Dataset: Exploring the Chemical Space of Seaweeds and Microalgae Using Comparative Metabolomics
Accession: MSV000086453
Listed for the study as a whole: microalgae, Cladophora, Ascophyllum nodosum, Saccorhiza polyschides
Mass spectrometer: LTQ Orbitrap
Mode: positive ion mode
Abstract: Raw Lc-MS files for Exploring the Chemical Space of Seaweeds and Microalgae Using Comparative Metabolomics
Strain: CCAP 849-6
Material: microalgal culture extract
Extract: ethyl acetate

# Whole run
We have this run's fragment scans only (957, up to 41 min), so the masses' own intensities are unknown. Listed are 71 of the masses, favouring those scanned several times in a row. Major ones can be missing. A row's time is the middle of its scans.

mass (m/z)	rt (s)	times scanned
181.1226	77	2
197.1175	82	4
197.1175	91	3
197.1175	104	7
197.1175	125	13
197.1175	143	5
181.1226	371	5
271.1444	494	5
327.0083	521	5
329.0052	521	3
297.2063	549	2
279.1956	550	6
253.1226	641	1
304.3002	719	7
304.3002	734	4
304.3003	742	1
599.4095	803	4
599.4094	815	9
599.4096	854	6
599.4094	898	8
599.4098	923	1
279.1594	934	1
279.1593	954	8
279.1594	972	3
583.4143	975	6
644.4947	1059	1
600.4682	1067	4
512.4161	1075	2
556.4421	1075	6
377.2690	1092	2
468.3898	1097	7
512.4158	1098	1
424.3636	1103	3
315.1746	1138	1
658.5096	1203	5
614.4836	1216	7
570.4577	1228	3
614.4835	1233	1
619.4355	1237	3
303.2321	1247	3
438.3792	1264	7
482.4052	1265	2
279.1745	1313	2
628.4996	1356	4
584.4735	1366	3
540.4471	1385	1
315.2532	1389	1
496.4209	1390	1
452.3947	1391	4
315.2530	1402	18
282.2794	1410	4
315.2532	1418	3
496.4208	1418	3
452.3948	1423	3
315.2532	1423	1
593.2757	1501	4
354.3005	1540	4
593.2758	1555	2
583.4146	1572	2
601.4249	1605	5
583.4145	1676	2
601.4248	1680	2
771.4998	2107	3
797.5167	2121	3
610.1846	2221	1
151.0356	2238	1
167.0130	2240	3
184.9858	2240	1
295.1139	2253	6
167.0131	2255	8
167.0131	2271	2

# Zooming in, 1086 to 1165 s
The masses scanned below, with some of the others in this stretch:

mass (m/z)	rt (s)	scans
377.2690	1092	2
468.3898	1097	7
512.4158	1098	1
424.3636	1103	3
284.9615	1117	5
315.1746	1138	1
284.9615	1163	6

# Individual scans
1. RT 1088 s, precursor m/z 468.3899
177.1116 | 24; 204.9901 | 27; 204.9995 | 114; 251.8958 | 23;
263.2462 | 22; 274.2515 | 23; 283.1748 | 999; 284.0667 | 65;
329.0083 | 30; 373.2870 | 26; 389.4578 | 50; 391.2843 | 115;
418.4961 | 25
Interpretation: Tentative composition C24H54NO7+.
Candidates for C24H50O7 [M+NH4]+, with the chance of each: Hexaethylene glycol monododecyl ether, CCCCCCCCCCCCOCCOCCOCCOCCOCCOCCO (20%); CC(C)CC(C)CC(OCCOCCOCCOCCOCCOCCO)C(C)(C)C (3%); none of these (77%)
Annotated peaks: m/z 283.1748 C12H27O7+ loss of C12H27N

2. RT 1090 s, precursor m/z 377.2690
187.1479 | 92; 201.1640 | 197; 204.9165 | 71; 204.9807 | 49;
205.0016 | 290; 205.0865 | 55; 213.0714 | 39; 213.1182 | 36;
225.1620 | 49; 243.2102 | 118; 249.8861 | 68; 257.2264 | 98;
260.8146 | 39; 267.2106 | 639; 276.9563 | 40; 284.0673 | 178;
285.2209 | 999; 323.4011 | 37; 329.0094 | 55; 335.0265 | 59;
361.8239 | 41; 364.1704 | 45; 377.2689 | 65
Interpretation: Ion formula C23H37O4+; adduct and structure open.
Annotated peaks: m/z 187.1479 C14H19+ loss of C9H18O4; m/z 201.1640 C15H21+ loss of C8H16O4; m/z 205.0865 C12H13O3+ loss of C11H24O; m/z 243.2102 C18H27+ loss of C5H10O4; m/z 257.2264 C19H29+ loss of C4H8O4; m/z 267.2106 C20H27+; m/z 285.2209 C20H29O+ loss of C3H8O3; m/z 377.2689 precursor

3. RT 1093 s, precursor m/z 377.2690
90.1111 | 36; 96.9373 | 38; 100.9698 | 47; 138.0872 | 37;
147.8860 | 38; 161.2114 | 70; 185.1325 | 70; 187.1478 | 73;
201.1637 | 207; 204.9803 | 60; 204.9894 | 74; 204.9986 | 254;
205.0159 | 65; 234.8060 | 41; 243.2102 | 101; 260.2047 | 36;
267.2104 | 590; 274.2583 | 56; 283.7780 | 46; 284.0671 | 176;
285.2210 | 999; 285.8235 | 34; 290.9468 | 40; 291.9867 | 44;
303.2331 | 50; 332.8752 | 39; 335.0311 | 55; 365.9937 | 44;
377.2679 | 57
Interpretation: Tentative formulas, best first: C23H37O4+ 0.67. Under C23H37O4+: fragments: 285.2210 C20H29O+, 267.2104 C20H27+, 243.2102 C18H27+, 201.1637 C15H21+, 187.1478 C14H19+, 185.1325 C14H17+.

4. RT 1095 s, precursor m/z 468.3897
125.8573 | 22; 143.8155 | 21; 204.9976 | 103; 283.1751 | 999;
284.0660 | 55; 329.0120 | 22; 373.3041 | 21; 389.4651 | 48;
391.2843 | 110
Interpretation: Tentative composition C24H54NO7+.
Annotated peaks: m/z 283.1751 C12H27O7+ loss of C12H27N

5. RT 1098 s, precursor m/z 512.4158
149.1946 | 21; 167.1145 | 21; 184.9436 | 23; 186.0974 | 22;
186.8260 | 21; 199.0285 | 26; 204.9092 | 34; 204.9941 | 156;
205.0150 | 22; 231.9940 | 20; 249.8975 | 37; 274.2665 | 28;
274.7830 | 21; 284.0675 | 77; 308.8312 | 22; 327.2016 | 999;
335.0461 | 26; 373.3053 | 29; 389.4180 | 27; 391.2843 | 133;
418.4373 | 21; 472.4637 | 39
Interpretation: Tentative composition C26H58NO8+.
Candidates for C26H54O8 [M+NH4]+, with the chance of each: Dodecylheptaglycol, CCCCCCCCCCCCOCCOCCOCCOCCOCCOCCOCCO (38%); none of these (62%)
Annotated peaks: m/z 327.2016 C14H31O8+ loss of C12H27N

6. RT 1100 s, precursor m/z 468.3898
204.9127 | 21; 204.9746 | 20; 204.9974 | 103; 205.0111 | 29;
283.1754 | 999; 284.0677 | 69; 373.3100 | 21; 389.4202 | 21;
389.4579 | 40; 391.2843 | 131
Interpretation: Tentative composition C24H54NO7+.
Candidates for C24H50O7 [M+NH4]+, with the chance of each: Hexaethylene glycol monododecyl ether, CCCCCCCCCCCCOCCOCCOCCOCCOCCOCCO (15%); CC(C)CC(C)CC(OCCOCCOCCOCCOCCOCCO)C(C)(C)C (4%); none of these (81%)
Annotated peaks: m/z 283.1754 C12H27O7+ loss of C12H27N

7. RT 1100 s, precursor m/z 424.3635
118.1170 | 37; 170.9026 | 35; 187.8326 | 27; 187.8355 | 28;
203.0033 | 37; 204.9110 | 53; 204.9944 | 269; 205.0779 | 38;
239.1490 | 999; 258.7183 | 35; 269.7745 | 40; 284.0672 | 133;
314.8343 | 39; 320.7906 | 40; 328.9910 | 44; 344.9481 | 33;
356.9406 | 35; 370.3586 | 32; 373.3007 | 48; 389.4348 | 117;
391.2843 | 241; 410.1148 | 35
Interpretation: [M+NH4]+ of C22H46O6; probably Laureth-5, CCCCCCCCCCCCOCCOCCOCCOCCOCCO or a near isomer.
Annotated peaks: m/z 239.1490 C10H23O6+ loss of C12H27N

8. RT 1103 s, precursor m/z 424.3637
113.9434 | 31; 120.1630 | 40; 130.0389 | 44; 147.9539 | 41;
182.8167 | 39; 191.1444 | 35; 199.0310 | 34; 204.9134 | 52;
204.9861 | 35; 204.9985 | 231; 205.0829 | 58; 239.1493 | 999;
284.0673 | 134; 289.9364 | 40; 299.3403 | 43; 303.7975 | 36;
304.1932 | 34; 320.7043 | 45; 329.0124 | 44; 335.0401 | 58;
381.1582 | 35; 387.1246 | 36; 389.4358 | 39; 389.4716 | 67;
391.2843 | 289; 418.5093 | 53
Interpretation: [M+NH4]+ of C22H46O6; probably Laureth-5, CCCCCCCCCCCCOCCOCCOCCOCCOCCO or a near isomer.
Annotated peaks: m/z 239.1493 C10H23O6+ loss of C12H27N

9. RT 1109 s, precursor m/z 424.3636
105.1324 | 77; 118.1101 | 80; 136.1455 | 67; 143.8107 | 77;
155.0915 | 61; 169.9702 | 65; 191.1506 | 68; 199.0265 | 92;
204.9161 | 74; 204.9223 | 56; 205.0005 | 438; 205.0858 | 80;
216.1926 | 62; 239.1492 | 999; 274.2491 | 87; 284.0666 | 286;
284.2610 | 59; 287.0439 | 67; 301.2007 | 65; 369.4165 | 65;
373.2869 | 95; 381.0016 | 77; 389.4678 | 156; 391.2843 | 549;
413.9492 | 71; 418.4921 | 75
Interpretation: Tentatively Laureth-5, CCCCCCCCCCCCOCCOCCOCCOCCOCCO or a related isomer (C22H46O6, [M+NH4]+).

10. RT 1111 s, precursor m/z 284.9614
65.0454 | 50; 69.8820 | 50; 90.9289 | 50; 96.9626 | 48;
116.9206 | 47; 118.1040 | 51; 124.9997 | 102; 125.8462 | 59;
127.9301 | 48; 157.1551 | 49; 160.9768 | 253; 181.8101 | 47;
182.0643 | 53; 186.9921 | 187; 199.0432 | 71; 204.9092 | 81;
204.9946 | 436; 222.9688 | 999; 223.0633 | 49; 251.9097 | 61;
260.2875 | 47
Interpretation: Likely Tris(2-chloroethyl) phosphate, O=P(OCCCl)(OCCCl)OCCCl (C6H12Cl3O4P, [M+H]+). Likely class: Organic phosphoric acids and derivatives. A better scan would help confirm this.
Candidates for C6H12Cl3O4P [M+H]+, with the chance of each: Tris(2-chloroethyl) phosphate, O=P(OCCCl)(OCCCl)OCCCl (87%); none of these (13%)

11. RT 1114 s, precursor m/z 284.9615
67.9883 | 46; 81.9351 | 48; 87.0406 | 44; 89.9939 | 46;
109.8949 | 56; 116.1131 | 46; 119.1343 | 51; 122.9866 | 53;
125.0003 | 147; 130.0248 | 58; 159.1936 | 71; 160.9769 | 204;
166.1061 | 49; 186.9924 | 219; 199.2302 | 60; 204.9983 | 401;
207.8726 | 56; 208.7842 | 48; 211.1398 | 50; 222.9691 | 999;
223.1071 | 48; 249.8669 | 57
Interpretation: Ion formula C6H13Cl3O4P+; adduct and structure open. A better scan would help confirm this.

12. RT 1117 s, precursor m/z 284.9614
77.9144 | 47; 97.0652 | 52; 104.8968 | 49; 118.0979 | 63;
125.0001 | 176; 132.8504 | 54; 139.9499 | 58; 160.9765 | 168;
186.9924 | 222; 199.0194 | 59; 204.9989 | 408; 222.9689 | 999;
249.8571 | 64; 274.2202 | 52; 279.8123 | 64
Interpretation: Ion formula C6H13Cl3O4P+; adduct and structure open.

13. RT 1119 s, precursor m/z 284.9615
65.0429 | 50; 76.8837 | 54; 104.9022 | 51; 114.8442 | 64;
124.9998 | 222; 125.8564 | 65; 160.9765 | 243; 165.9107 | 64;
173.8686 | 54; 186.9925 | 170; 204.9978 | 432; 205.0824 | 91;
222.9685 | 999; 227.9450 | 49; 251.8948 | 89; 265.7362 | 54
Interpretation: Likely Tris(2-chloroethyl) phosphate, O=P(OCCCl)(OCCCl)OCCCl (C6H12Cl3O4P, [M+H]+). Likely class: Organic phosphoric acids and derivatives. A better scan would help confirm this.
Candidates for C6H12Cl3O4P [M+H]+, with the chance of each: Tris(2-chloroethyl) phosphate, O=P(OCCCl)(OCCCl)OCCCl (87%); none of these (13%)

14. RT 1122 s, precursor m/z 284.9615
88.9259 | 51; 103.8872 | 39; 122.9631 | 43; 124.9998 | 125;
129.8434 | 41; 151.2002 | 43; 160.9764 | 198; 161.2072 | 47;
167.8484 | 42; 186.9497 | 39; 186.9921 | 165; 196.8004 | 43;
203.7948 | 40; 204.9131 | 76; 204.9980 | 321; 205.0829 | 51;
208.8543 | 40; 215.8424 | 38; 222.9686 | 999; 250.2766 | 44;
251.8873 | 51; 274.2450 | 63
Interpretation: Likely Tris(2-chloroethyl) phosphate, O=P(OCCCl)(OCCCl)OCCCl (C6H12Cl3O4P, [M+H]+). Likely class: Organic phosphoric acids and derivatives. A better scan would help confirm this.
Candidates for C6H12Cl3O4P [M+H]+, with the chance of each: Tris(2-chloroethyl) phosphate, O=P(OCCCl)(OCCCl)OCCCl (87%); none of these (13%)

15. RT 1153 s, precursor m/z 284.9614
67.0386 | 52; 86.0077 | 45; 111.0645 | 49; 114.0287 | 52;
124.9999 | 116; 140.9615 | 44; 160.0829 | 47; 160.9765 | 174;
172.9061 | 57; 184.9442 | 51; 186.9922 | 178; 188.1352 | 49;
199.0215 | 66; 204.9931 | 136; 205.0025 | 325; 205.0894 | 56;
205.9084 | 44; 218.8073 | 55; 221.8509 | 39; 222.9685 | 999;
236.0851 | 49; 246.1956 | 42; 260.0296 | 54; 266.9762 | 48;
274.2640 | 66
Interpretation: Likely Tris(2-chloroethyl) phosphate, O=P(OCCCl)(OCCCl)OCCCl (C6H12Cl3O4P, [M+H]+). Likely class: Organic phosphoric acids and derivatives. A better scan would help confirm this.
Candidates for C6H12Cl3O4P [M+H]+, with the chance of each: Tris(2-chloroethyl) phosphate, O=P(OCCCl)(OCCCl)OCCCl (85%); none of these (15%)

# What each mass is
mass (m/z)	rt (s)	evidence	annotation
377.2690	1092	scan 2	C23H37O4+
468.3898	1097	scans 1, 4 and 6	tentatively C24H54NO7+, in a PEG-type series, so probably a contaminant
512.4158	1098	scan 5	tentatively C26H58NO8+, in a PEG-type series, so probably a contaminant
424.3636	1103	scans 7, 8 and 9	likely Laureth-5 or an isomer, C22H46O6 [M+NH4]+, usually a lab contaminant
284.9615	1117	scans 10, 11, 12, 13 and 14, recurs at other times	likely Tris(2-chloroethyl) phosphate, C6H12Cl3O4P [M+H]+, usually a lab contaminant (perhaps background, or a peak's tail)
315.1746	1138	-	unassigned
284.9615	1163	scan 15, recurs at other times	likely Tris(2-chloroethyl) phosphate, C6H12Cl3O4P [M+H]+, usually a lab contaminant (perhaps background, or a peak's tail)